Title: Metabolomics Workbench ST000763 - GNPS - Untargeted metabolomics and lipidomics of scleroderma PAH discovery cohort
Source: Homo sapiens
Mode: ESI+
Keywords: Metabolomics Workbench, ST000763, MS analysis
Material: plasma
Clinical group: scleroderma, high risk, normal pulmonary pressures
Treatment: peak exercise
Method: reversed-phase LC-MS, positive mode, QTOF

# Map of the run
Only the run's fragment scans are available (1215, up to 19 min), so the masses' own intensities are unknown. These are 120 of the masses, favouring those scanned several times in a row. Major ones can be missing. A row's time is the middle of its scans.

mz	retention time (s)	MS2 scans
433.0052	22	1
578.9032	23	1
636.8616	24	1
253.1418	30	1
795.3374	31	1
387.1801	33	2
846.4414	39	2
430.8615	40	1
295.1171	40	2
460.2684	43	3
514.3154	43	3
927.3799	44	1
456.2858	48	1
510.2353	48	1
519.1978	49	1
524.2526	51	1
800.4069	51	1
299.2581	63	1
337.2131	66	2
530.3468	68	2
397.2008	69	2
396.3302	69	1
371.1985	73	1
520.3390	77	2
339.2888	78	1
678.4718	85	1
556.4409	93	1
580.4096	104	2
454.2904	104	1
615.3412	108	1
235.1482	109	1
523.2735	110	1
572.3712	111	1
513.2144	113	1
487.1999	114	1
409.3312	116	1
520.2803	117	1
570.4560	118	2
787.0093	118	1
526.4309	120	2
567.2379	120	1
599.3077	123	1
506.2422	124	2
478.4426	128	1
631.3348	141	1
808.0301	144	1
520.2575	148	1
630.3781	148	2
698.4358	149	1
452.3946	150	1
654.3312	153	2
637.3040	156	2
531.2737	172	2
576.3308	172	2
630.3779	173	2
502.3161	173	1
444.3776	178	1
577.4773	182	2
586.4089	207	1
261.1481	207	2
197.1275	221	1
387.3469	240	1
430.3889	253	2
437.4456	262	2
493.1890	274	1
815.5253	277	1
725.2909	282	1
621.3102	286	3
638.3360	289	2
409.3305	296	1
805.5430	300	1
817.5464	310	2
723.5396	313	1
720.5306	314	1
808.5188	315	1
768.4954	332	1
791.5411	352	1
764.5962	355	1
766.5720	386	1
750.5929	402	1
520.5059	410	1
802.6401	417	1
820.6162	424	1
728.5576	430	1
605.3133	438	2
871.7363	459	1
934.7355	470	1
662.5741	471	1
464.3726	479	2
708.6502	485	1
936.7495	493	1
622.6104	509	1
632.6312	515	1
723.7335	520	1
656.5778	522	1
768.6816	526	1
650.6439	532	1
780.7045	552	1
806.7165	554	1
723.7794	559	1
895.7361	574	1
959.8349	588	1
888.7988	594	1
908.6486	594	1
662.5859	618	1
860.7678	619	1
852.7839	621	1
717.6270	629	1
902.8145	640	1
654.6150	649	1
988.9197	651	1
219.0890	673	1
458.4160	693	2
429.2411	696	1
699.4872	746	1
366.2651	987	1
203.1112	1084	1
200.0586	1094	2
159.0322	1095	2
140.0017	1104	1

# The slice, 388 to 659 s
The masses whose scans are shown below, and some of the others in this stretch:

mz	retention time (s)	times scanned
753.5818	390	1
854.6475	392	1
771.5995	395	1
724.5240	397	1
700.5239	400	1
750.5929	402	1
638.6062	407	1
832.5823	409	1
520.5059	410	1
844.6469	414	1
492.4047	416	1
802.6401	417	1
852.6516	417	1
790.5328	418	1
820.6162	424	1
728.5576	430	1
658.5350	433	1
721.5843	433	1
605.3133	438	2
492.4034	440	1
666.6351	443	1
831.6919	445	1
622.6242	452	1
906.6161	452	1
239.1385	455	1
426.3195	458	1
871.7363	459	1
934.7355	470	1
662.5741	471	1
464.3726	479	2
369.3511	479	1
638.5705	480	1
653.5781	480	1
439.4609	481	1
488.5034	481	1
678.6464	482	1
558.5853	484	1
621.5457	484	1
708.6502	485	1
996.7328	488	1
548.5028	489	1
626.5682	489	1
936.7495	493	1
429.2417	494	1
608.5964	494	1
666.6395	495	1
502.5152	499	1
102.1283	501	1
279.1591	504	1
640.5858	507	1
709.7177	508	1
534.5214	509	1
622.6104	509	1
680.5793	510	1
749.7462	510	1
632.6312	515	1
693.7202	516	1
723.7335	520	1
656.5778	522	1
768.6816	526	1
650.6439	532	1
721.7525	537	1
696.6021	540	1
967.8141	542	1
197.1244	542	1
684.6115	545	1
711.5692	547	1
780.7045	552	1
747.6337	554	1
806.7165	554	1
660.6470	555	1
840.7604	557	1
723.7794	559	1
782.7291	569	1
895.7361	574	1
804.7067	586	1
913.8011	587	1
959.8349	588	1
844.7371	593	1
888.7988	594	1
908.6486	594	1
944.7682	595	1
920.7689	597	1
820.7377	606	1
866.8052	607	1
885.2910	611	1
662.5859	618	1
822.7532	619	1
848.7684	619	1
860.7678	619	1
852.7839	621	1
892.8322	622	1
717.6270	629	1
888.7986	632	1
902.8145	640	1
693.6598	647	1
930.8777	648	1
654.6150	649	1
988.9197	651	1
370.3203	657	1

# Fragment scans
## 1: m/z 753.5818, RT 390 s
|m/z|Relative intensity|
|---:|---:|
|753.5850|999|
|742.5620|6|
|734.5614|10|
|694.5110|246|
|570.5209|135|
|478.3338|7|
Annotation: Ion formula probably C41H83N2NaO6P+. A better scan would help confirm this.

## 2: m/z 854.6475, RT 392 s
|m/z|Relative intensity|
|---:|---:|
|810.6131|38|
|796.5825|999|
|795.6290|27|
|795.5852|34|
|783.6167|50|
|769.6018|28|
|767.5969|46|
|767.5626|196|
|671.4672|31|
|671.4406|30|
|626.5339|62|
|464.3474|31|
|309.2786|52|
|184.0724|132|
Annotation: Ion formula probably C52H88NO8+. Another ion of the same compound would help confirm this. Confidence 0.71.

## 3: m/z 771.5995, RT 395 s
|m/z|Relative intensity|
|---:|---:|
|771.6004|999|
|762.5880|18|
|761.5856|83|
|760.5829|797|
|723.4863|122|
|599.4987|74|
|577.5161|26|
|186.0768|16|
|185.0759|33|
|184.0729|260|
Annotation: Ion formula probably C43H84N2O7P+. Another ion of the same compound would help confirm this.

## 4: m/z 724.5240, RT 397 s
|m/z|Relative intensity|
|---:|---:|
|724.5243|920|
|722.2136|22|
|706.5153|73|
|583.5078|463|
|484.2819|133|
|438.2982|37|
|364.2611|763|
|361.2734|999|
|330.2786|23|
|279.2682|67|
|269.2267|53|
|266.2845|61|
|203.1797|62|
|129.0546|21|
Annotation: A weak lead: PE O-36:5, C41H74NO7P, [M+H]+. Confidence 0.59.

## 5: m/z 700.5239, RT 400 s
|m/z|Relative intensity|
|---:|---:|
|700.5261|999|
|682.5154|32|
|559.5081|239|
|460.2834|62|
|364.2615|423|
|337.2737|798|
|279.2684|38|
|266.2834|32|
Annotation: A weak lead: PE O-34:3, C39H74NO7P, [M+H]+. Confidence 0.58.

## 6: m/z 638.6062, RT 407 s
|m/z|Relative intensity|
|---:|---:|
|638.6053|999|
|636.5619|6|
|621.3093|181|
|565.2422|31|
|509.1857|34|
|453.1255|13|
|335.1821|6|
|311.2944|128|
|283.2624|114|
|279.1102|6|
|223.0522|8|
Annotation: Ion formula probably C40H80NO4+.

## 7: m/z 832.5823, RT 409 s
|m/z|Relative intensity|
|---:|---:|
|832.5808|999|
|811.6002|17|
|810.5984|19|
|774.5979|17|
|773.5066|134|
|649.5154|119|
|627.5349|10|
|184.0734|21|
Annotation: C46H84NNaO8P+; most likely C46H84NO8P as [M+Na]+. No structure assigned. Confidence 0.79. Likely class: Glycerophospholipids.

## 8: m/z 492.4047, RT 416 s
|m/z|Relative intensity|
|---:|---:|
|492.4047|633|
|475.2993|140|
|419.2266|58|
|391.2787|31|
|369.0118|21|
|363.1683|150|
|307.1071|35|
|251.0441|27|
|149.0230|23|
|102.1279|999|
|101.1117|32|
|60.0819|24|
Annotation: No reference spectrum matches. Candidate ion formulas, none certain: C30H54NO4+, score 0.21. Small ions: 102.1279 C6H16N+.

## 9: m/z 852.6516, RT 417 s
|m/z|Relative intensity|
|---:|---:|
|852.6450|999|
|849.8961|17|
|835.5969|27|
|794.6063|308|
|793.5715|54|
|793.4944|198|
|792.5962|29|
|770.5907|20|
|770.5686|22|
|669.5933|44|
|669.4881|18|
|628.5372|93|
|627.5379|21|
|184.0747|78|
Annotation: Ion formula probably C49H91NO8P+. A better scan would help confirm this. Confidence 0.66.

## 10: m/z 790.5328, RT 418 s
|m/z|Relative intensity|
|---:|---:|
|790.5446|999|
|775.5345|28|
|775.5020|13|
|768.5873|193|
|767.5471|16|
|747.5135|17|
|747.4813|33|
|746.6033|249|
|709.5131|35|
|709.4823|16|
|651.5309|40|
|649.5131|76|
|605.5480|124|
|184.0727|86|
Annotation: The ion is C43H78NNaO8P+. Another ion of the same compound would help confirm this.

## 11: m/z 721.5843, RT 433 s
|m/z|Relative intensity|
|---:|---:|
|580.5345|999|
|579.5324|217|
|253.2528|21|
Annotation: Ion formula probably C39H82N2O7P+. Another ion of the same compound would help confirm this. Confidence 0.58.

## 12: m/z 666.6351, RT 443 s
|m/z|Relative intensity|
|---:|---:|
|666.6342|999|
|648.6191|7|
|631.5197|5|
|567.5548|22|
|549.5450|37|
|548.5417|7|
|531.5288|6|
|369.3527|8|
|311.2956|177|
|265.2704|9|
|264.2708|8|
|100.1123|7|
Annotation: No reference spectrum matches. Candidate ion formulas, none certain: C42H84NO4+, score 0.15.

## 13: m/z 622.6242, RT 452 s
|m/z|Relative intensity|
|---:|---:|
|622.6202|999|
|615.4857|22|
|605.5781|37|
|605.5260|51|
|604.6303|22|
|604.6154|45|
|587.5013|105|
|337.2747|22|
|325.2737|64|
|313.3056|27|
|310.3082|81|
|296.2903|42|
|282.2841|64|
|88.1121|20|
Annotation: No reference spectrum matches. Formula: undetermined. Neutral losses: H2O to 604.6154. Small ions: 88.1121 C5H14N+.

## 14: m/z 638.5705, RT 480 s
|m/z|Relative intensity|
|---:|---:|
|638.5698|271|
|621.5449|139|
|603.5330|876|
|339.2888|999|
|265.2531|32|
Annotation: [M+NH4]+ of DG 18:1_18:1, C39H72O5 (rule-based lipid annotation).

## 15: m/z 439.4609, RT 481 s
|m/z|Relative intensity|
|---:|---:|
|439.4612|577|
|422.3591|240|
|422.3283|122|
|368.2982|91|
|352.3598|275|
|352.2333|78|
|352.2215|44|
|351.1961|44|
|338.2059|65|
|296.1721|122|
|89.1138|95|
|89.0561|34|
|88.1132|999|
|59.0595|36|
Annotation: Ion formula probably C28H59N2O+. A better scan would help confirm this. Confidence 0.75.

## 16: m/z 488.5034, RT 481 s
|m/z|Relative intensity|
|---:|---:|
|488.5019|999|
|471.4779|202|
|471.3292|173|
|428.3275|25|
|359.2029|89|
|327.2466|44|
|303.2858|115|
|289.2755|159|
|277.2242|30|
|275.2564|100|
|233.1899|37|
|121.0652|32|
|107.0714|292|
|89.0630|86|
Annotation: Ion formula probably C30H66NO3+. A better scan would help confirm this.

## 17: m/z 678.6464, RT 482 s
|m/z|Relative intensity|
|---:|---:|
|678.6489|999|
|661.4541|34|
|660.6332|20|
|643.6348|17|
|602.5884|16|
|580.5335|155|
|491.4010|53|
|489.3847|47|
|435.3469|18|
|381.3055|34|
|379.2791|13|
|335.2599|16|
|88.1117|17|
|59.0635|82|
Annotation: Likely inorganic or metal-containing ion. A better scan would help confirm this. Confidence 0.78.

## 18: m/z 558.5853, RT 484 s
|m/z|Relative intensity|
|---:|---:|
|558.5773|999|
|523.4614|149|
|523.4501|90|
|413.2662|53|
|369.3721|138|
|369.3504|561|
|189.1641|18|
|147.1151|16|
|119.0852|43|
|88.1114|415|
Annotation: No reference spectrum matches. Formula: undetermined. Small ions: 119.0852 C9H11+, 88.1114 C5H14N+.

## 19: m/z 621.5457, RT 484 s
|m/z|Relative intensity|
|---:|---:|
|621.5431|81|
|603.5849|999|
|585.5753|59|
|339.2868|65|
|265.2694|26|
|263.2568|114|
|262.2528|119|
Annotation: Appears at about the same time as scan 14, and the two masses fit one molecule, C39H72O5, as [M+NH4]+ there and [M+H]+ here. That would make the ion C39H73O5+.

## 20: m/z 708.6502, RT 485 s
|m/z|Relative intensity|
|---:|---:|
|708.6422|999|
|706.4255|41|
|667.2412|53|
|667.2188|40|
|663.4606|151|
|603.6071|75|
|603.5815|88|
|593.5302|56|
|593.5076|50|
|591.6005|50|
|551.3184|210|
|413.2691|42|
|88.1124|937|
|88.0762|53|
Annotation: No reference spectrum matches. Formula: undetermined. Small ions: 88.1124 C5H14N+, 88.0762 C4H10NO+.

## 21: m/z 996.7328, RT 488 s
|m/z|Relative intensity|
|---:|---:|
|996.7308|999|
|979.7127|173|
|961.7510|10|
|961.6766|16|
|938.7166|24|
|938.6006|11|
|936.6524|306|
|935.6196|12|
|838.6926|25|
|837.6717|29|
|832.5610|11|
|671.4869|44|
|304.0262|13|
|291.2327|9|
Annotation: Probably Hex2Cer 42:1;O2, C54H103NO13, as [M+Na]+. Another ion of the same compound would help confirm this. Confidence 0.72.

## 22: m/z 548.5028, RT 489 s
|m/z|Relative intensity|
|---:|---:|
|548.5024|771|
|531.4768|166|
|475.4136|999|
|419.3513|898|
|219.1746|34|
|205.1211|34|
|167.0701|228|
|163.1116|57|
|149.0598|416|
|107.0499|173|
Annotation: Likely Irganox 1076, CCCCCCCCCCCCCCCCCCOC(=O)CCc1cc(C(C)(C)C)c(O)c(C(C)(C)C)c1 or a close isomer (C35H62O3, [M+NH4]+). Confidence 0.87.
Candidates for C35H62O3 [M+NH4]+, with the chance of each: 0.39 Irganox 1076, CCCCCCCCCCCCCCCCCCOC(=O)CCc1cc(C(C)(C)C)c(O)c(C(C)(C)C)c1; 0.03 octadecyl 3-(2,3-ditert-butyl-4-hydroxyphenyl)propanoate, CCCCCCCCCCCCCCCCCCOC(=O)CCc1ccc(O)c(C(C)(C)C)c1C(C)(C)C; 0.58 not listed

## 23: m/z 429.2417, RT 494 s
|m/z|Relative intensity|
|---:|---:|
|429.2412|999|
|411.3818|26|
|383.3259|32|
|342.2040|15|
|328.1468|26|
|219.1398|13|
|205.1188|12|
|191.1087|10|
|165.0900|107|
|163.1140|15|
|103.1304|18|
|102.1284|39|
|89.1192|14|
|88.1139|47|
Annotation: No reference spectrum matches. Formula: undetermined. Small ions: 102.1284 C6H16N+.

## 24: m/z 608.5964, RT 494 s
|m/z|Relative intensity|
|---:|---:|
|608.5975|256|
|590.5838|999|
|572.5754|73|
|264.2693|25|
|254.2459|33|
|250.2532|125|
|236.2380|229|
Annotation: The ion is C39H78NO3+.

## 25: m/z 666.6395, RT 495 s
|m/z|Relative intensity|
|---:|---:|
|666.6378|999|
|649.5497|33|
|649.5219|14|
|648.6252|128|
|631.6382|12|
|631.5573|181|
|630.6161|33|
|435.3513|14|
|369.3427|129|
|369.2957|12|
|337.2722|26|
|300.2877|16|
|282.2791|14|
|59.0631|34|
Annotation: The ion is C42H84NO4+. A better scan would help confirm this.

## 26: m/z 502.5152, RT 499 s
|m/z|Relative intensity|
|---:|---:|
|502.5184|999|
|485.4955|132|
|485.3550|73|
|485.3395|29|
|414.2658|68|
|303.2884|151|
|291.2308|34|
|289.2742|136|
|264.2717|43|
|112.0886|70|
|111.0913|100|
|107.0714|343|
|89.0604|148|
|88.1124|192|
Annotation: Ion formula probably C31H68NO3+. Confidence 0.62.

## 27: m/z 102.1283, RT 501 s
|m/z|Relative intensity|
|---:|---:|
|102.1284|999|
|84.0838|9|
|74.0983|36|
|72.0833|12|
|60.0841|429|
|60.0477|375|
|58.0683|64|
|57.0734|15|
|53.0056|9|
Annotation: Ion formula probably C6H16N+.

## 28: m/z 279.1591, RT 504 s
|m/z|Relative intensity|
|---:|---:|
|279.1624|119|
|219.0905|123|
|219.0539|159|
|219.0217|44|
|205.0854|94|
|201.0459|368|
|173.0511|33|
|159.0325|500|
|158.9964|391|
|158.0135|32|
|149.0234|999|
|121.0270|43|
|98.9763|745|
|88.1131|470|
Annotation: Probably not a sample metabolite as such: calcium adduct ion, CaC10H27N2O4+. Confidence 0.73.

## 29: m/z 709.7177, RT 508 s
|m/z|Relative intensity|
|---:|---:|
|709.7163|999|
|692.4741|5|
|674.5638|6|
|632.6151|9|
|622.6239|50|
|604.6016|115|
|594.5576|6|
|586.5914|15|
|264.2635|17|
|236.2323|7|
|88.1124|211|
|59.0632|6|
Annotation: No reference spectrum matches. Candidate ion formulas, none certain: C45H93N2O3+, score 0.22. Small ions: 88.1124 C5H14N+.

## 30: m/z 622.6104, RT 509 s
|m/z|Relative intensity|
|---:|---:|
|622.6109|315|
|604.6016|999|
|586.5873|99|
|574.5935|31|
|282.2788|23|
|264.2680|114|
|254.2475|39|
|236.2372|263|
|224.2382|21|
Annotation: A weak lead: Cer 40:1;O2, C40H79NO3, [M+H]+. Confidence 0.56.

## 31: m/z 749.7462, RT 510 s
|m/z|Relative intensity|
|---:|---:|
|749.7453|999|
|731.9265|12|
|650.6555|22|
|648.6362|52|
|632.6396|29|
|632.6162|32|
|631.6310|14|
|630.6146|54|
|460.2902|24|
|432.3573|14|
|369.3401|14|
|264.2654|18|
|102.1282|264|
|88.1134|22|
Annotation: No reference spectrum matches. Candidate ion formulas, none certain: C48H97N2O3+, score 0.08. Small ions: 102.1282 C6H16N+.

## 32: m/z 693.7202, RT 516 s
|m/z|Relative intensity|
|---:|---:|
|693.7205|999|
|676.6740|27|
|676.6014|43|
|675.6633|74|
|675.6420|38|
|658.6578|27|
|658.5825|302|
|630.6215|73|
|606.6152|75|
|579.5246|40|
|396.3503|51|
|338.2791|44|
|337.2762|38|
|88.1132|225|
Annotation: Likely inorganic or metal-containing ion. A better scan would help confirm this. Confidence 0.78.

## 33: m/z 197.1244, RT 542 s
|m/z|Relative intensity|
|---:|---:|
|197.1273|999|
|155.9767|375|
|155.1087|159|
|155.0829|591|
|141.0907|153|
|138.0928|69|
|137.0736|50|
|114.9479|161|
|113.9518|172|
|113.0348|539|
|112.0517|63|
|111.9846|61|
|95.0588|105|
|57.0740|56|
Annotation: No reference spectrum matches. Formula: undetermined.

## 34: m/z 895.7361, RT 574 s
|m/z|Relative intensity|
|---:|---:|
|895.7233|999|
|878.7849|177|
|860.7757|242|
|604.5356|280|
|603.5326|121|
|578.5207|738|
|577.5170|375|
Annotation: Ion formula probably C55H100NaO7+. Another ion of the same compound would help confirm this.

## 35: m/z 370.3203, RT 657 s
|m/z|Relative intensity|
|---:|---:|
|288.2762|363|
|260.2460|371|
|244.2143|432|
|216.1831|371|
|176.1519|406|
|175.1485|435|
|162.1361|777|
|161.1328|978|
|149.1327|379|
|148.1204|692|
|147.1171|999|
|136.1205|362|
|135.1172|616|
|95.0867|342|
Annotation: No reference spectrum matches. Formula: undetermined. Small ions: 161.1328 C12H17+, 149.1327 C11H17+, 147.1171 C11H15+, 135.1172 C10H15+.

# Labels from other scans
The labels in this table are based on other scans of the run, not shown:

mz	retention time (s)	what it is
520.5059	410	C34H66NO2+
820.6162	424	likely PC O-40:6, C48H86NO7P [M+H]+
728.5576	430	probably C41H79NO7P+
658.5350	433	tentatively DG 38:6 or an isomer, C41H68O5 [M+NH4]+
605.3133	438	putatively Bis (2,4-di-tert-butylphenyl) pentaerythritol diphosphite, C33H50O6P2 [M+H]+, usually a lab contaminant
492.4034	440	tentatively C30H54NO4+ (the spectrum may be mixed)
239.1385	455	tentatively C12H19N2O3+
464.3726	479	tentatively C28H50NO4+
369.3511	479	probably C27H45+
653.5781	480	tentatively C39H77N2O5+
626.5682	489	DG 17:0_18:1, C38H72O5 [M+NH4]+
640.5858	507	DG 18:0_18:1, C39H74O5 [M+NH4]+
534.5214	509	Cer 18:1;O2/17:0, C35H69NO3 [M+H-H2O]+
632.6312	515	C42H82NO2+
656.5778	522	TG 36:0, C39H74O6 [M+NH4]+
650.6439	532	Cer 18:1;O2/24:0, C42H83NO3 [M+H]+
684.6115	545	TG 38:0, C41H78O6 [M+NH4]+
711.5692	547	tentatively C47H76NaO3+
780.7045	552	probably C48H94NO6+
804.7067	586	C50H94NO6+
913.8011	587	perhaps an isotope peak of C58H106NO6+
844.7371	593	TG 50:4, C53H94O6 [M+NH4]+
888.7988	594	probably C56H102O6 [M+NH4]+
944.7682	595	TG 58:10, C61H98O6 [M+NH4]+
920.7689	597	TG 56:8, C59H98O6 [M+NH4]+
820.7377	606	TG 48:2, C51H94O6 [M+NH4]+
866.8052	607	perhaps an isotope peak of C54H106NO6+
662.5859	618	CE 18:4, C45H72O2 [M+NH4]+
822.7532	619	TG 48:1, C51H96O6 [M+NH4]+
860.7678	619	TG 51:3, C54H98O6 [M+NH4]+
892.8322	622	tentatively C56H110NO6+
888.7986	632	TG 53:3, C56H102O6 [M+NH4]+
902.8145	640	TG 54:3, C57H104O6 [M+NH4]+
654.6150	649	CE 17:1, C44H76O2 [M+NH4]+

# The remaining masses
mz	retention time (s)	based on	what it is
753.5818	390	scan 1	tentatively C41H83N2NaO6P+
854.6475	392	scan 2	tentatively C52H88NO8+
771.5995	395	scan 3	tentatively C43H84N2O7P+
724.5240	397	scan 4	tentatively PE O-36:5, C41H74NO7P [M+H]+
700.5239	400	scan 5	tentatively PE O-34:3, C39H74NO7P [M+H]+
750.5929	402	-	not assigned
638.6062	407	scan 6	tentatively C40H80NO4+
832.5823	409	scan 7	probably C46H84NO8P [M+Na]+
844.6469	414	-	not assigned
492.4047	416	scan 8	not assigned
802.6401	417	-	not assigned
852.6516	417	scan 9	tentatively C49H91NO8P+
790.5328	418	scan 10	probably C43H78NNaO8P+
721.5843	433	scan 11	tentatively C39H82N2O7P+
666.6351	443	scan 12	not assigned
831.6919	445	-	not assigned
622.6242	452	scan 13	not assigned
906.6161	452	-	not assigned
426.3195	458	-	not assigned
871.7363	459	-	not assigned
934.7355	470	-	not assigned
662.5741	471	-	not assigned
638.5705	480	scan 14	DG 18:1_18:1, C39H72O5 [M+NH4]+
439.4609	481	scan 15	tentatively C28H59N2O+
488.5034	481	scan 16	tentatively C30H66NO3+
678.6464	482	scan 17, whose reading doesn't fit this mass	not assigned
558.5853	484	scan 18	not assigned
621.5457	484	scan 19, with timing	probably [M+H]+ of the molecule that gives 638.5705 (DG 18:1_18:1)
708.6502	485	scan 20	not assigned
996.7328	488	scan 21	likely Hex2Cer 42:1;O2, C54H103NO13 [M+Na]+
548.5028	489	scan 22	likely Irganox 1076 or an isomer, C35H62O3 [M+NH4]+, usually a lab contaminant
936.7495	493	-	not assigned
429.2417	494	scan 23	not assigned
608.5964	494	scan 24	probably C39H78NO3+
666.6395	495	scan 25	probably C42H84NO4+
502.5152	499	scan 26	tentatively C31H68NO3+
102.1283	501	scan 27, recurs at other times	tentatively C6H16N+ (perhaps background, or a peak's tail)
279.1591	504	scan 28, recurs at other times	probably a calcium adduct ion (perhaps background, or a peak's tail)
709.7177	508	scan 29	not assigned
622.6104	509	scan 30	tentatively Cer 40:1;O2, C40H79NO3 [M+H]+
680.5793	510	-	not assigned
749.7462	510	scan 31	not assigned
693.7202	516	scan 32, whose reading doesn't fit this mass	not assigned
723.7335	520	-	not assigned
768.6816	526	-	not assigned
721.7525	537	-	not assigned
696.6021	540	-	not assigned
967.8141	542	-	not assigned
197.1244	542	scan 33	not assigned
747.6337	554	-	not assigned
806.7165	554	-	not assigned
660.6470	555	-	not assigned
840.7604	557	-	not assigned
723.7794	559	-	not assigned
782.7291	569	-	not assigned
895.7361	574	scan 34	tentatively C55H100NaO7+
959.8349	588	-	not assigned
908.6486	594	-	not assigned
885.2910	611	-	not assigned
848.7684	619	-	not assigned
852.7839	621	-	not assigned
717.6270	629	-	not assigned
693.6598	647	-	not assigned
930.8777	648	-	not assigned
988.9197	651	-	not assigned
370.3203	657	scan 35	not assigned

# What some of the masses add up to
- At 480 s, 2 masses probably come from one molecule, DG 18:1_18:1 (C39H72O5): 638.5705 [M+NH4]+ and 621.5457 [M+H]+.